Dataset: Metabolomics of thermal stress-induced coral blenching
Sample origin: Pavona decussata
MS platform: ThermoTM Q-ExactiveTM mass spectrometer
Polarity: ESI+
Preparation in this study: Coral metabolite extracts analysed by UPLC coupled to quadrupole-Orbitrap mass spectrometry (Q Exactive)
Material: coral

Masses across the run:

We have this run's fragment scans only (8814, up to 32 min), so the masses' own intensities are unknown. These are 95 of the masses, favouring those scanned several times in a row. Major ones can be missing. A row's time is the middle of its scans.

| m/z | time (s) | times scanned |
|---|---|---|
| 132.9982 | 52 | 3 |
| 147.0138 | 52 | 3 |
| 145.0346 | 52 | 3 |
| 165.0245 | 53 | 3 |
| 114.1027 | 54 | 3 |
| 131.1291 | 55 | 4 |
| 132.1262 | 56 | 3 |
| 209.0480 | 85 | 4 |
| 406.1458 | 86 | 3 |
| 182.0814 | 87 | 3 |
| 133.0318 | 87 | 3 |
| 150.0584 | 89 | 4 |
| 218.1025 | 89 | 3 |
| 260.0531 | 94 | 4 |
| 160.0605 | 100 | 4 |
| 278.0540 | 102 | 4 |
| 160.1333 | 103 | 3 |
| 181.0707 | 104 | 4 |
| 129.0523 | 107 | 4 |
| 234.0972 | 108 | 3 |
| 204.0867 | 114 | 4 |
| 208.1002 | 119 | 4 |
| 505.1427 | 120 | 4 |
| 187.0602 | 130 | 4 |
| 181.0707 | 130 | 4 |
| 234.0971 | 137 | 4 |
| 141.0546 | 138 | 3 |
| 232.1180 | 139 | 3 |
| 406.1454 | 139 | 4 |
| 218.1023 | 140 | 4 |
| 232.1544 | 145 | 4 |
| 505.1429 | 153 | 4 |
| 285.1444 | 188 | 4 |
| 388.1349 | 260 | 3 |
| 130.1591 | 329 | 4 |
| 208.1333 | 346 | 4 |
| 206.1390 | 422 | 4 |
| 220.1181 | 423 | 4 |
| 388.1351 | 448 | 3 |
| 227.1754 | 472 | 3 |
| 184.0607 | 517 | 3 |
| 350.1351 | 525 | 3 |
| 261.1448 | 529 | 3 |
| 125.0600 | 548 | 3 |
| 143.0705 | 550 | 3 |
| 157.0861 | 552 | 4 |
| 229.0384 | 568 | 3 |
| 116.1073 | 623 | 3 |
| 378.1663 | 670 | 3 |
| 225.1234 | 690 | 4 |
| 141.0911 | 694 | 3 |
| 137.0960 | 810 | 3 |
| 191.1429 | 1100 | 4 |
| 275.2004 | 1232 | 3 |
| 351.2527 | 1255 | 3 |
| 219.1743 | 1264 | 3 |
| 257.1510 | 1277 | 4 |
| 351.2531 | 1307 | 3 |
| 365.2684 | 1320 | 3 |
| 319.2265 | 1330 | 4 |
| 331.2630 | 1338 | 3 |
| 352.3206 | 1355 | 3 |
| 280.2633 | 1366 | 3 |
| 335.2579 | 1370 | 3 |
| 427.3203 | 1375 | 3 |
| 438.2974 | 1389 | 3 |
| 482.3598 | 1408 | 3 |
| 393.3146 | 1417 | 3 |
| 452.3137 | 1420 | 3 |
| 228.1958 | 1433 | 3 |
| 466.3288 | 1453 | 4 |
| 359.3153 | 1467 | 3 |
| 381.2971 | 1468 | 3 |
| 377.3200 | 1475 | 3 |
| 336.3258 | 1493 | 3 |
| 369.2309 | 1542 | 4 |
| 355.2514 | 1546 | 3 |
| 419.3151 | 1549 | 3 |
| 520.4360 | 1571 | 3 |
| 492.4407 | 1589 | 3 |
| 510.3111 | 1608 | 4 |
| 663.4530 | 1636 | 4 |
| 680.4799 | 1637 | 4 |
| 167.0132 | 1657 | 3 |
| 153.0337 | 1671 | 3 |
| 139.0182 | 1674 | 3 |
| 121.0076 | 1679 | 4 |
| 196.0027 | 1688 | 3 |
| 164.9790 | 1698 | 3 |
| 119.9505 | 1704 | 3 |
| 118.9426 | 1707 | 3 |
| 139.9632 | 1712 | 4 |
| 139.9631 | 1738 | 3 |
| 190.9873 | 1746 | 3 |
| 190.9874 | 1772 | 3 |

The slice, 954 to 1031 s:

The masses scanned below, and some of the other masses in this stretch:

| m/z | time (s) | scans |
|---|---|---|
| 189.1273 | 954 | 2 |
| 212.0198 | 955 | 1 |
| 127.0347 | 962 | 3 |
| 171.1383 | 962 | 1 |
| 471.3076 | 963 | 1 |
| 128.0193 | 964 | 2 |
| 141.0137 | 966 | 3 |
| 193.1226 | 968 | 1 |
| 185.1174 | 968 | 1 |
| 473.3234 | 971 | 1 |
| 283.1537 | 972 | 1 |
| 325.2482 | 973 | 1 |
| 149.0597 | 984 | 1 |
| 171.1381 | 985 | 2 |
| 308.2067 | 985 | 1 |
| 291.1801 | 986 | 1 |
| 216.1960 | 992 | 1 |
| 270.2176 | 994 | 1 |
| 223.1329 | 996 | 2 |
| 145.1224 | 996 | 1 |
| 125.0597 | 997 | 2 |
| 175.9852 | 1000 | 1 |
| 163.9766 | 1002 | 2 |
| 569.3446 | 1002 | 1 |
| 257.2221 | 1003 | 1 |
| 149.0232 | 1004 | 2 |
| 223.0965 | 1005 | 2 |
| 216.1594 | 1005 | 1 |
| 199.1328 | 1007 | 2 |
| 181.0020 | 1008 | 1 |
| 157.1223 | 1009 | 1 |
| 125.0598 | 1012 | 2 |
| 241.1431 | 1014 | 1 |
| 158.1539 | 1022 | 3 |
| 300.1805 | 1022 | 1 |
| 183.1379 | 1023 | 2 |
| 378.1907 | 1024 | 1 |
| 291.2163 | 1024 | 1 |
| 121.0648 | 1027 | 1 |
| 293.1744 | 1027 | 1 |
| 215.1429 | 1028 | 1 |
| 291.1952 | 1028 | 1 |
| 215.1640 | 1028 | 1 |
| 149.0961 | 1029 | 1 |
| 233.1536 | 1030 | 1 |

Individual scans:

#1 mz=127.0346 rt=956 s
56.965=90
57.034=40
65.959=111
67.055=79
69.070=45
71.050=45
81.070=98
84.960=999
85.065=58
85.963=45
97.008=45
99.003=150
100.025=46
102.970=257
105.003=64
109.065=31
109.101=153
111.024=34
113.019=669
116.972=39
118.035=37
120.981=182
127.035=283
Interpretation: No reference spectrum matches. No formula scored well. Precursor loses C2H4 to 99.003. By mass alone: 67.055 C5H7+.

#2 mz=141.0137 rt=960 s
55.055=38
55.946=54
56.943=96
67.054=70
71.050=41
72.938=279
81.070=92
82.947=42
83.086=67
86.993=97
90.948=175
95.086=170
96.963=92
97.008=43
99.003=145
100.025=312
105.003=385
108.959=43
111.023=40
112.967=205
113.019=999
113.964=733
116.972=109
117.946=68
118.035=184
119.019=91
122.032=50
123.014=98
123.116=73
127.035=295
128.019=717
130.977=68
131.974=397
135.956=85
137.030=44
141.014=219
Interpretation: Likely inorganic or metal-containing ion. This scan alone may not settle the call. (p = 0.78)

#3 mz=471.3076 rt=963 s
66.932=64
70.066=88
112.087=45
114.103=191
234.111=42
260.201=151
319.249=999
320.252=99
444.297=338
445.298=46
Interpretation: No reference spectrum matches. No formula scored well. Precursor loses HCN to 444.297. By mass alone: 114.103 C5H12N3+, 70.066 C4H8N+.

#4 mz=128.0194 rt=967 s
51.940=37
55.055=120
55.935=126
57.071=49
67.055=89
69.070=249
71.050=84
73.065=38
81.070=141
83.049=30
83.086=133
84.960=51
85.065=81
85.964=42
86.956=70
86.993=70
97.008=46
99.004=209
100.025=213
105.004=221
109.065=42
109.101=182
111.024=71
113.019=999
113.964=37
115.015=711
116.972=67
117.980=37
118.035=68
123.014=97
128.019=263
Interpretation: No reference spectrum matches. No formula scored well. Precursor loses CO to 100.025.

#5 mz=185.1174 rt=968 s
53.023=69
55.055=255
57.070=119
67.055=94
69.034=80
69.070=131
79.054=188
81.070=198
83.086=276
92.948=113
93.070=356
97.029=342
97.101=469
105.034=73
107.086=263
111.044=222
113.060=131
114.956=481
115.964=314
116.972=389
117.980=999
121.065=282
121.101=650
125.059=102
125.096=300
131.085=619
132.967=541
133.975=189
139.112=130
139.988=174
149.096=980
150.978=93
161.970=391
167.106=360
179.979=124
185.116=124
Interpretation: Ion C10H17O3+, likely [M+H]+ of C10H16O3; structure open. (p = 0.84).
Peak assignments: 55.055 C4H7+ | 57.070 C4H9+ | 67.055 C5H7+ | 69.034 C4H5O+ | 69.070 C5H9+ | 79.054 C6H7+ | 81.070 C6H9+ | 83.086 C6H11+ | 93.070 C7H9+ | 97.029 C5H5O2+ | 97.101 C7H13+ | 105.034 C7H5O+ | 107.086 C8H11+ | 111.044 C6H7O2+ | 113.060 C6H9O2+ | 121.065 C8H9O+ | 121.101 C9H13+ | 125.059 C7H9O2+ | 125.096 C8H13O+ | 131.085 C10H11+ | 139.112 C9H15O+ | 149.096 C10H13O+ | 185.116 precursor

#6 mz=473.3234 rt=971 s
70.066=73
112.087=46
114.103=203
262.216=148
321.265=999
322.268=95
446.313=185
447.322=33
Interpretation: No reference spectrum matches. No formula scored well. Precursor loses HCN to 446.313. By mass alone: 114.103 C5H12N3+, 70.066 C4H8N+.

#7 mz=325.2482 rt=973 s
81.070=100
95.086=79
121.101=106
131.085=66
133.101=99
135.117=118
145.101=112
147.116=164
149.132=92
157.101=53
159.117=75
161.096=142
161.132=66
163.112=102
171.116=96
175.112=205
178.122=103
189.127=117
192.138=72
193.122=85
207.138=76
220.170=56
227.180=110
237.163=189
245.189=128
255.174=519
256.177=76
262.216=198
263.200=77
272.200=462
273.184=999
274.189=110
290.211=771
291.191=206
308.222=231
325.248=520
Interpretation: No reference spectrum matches. No formula scored well. Precursor loses NH3 to 308.222, H2O + NH3 to 290.211. By mass alone: 159.117 C12H15+, 135.117 C10H15+, 133.101 C10H13+, 131.085 C10H11+, 121.101 C9H13+, 95.086 C7H11+, 81.070 C6H9+.

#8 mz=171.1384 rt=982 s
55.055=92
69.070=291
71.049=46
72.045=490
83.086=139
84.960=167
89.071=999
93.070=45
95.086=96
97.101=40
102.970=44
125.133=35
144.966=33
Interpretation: Ion C10H19O2+, likely [M+H]+ of C10H18O2; structure open.

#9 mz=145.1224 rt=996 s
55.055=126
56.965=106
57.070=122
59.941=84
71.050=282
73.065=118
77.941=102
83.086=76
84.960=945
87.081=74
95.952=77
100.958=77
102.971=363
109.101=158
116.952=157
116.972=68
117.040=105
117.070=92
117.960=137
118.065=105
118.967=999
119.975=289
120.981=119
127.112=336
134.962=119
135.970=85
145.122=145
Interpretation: Ion C8H17O2+, likely [M+H]+ of C8H16O2; structure open. Much of the strong signal is not assigned to this ion.

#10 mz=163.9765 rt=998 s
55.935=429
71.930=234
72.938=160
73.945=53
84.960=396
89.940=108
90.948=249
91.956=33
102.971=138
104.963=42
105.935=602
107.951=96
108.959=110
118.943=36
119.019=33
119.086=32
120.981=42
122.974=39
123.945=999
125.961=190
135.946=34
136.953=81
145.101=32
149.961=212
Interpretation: Likely inorganic or metal-containing ion. (p = 0.80)

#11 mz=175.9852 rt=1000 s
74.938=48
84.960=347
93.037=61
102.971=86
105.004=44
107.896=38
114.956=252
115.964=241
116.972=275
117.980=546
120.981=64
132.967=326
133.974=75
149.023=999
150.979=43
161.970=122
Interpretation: Likely inorganic or metal-containing ion. (p = 0.80)

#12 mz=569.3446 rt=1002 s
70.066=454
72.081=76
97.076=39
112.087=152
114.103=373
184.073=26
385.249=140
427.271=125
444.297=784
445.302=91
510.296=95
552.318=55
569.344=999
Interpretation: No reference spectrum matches. Tentative formulas, best first: C30H45N6O5+, score 0.32. By mass alone: 114.103 C5H12N3+, 112.087 C5H10N3+, 72.081 C4H10N+, 70.066 C4H8N+. Often a marker: 70.066 (proline immonium); isomers are possible.

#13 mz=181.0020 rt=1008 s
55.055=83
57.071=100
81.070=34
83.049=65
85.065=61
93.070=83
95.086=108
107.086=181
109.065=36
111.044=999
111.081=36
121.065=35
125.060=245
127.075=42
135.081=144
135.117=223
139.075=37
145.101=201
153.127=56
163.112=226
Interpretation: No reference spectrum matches. No formula scored well.

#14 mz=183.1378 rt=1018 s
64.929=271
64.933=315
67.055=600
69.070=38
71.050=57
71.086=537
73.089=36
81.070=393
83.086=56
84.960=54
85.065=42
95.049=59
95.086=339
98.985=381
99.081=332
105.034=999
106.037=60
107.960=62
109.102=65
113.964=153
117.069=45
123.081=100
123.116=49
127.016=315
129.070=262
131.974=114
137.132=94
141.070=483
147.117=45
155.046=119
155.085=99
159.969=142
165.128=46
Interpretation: Ion formula C11H19O2+; adduct and structure open. Much of the strong signal is not assigned to this ion.

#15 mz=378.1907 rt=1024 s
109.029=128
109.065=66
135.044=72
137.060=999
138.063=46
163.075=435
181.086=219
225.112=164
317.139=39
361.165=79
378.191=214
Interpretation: Tentatively Dibenzo-18-crown-6, c1ccc2c(c1)OCCOCCOc1ccccc1OCCOCCO2 (C20H24O6, [M+NH4]+). (p = 0.69).
Chance of each structure for C20H24O6 [M+NH4]+: 69% Dibenzo-18-crown-6, c1ccc2c(c1)OCCOCCOc1ccccc1OCCOCCO2 | 7% c1ccc2c(c1)OCCOCCOCCOc1ccccc1OCCO2 | 24% other
Peak assignments: 109.029 C6H5O2+ | 109.065 C7H9O+ | 135.044 C8H7O2+ | 137.060 C8H9O2+ | 163.075 C10H11O2+ | 181.086 C10H13O3+ | 225.112 C12H17O4+ | 361.165 C20H25O6+ | 378.191 precursor

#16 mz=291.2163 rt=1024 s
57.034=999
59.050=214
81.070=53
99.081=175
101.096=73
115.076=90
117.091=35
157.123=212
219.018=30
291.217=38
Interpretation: Tentatively C=CCOCC(C)OCC(C)OCC(C)OCC(C)O or a related isomer (C15H30O5, [M+H]+). (p = 0.51).
Chance of each structure for C15H30O5 [M+H]+: 40% C=CCOCC(C)OCC(C)OCC(C)OCC(C)O | 18% 2-[2-[2-(2-prop-2-enoxypropoxy)propoxy]propoxy]propan-1-ol, C=CCOC(C)COC(C)COC(C)COC(C)CO | 42% other
Peak assignments: 57.034 C3H5O+ | 59.050 C3H7O+ | 81.070 C6H9+ | 99.081 C6H11O+ | 101.096 C6H13O+ | 115.076 C6H11O2+ | 157.123 C9H17O2+ | 291.217 precursor

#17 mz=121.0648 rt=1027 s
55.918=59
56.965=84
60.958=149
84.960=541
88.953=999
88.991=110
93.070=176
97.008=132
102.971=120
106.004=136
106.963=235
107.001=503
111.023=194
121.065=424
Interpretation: Tentative composition C8H9O+. The call may need more than this one scan. Much of the strong signal is not assigned to this ion.

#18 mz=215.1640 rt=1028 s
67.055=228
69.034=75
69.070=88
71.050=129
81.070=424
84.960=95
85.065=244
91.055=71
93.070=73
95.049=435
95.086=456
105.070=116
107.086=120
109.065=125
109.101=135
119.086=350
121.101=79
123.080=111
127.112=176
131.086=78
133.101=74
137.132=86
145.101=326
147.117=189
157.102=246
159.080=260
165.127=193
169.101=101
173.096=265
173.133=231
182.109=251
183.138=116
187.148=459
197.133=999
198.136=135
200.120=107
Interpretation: Tentative composition C12H23O3+. (p = 0.53).
Peak assignments: 67.055 C5H7+ | 69.034 C4H5O+ | 69.070 C5H9+ | 71.050 C4H7O+ | 81.070 C6H9+ | 85.065 C5H9O+ | 91.055 C7H7+ | 93.070 C7H9+ | 95.049 C6H7O+ | 95.086 C7H11+ | 105.070 C8H9+ | 107.086 C8H11+ | 109.065 C7H9O+ | 109.101 C8H13+ | 119.086 C9H11+ | 121.101 C9H13+ | 127.112 C8H15O+ | 131.086 C10H11+ | 133.101 C10H13+ | 137.132 C10H17+ | 145.101 C11H13+ | 147.117 C11H15+ | 165.127 C11H17O+ | 183.138 C11H19O2+

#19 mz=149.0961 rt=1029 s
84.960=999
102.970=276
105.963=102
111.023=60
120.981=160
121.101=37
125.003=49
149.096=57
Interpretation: Ion formula C10H13O+; adduct and structure open. May be an in-source fragment. Much of the strong signal is not assigned to this ion.

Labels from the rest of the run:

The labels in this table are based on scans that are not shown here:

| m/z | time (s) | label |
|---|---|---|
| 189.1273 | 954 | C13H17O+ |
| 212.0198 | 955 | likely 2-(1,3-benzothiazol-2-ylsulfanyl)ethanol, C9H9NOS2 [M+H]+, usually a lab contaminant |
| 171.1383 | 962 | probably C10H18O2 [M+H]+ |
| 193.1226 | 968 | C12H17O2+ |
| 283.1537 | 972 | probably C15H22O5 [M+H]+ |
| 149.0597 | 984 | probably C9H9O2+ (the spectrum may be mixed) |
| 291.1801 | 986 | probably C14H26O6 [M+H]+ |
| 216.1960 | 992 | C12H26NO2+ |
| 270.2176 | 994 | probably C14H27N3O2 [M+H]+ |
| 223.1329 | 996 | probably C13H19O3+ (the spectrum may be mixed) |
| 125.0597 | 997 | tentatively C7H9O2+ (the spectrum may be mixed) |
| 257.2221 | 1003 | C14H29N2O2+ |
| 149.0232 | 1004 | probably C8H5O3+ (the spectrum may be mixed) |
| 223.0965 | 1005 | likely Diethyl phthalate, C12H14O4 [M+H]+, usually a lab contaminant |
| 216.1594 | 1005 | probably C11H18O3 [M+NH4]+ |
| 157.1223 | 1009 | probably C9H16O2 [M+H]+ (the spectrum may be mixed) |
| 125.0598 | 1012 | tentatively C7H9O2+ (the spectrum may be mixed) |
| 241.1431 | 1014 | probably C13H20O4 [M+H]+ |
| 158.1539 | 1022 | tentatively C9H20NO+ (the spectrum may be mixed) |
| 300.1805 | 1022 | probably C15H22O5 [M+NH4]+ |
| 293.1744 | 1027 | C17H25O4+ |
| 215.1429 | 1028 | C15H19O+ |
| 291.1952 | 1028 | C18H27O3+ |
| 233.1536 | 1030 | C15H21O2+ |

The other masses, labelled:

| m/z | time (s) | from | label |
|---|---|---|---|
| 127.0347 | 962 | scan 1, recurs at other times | unassigned (perhaps background, or a peak's tail) |
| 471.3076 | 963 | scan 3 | unassigned |
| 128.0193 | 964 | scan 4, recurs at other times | unassigned (perhaps background, or a peak's tail) |
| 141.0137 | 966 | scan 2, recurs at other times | probably an inorganic or metal-containing ion (perhaps background, or a peak's tail) |
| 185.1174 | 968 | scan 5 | probably C10H16O3 [M+H]+ |
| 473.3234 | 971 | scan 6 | unassigned |
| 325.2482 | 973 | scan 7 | unassigned |
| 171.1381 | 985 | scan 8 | probably C10H18O2 [M+H]+ |
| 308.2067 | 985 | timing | probably [M+NH4]+ of the molecule that gives 291.1801 (C14H26O6) |
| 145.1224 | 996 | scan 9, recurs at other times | probably C8H16O2 [M+H]+ (the spectrum may be mixed) (perhaps background, or a peak's tail) |
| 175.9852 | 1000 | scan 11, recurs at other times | probably an inorganic or metal-containing ion (perhaps background, or a peak's tail) |
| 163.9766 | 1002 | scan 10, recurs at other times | probably an inorganic or metal-containing ion (perhaps background, or a peak's tail) |
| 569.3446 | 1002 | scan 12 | unassigned |
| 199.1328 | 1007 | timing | probably [M+H]+ of the molecule that gives 216.1594 (C11H18O3) |
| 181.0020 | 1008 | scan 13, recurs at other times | unassigned (perhaps background, or a peak's tail) |
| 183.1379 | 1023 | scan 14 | probably C11H19O2+ (the spectrum may be mixed) |
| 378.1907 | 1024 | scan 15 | tentatively Dibenzo-18-crown-6, C20H24O6 [M+NH4]+, usually a lab contaminant |
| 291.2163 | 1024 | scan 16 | tentatively C=CCOCC(C)OCC(C)OCC(C)OCC(C)O or an isomer, C15H30O5 [M+H]+, usually a lab contaminant |
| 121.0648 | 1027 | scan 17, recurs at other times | tentatively C8H9O+ (the spectrum may be mixed) (perhaps background, or a peak's tail) |
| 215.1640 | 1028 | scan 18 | tentatively C12H23O3+ |
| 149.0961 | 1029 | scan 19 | probably C10H13O+ (the spectrum may be mixed) |

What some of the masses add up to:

- At 986 s, 2 masses probably come from one molecule, C14H26O6: 291.1801 [M+H]+ and 308.2067 [M+NH4]+.
- At 1005 s, 2 masses probably come from one molecule, C11H18O3: 216.1594 [M+NH4]+ and 199.1328 [M+H]+.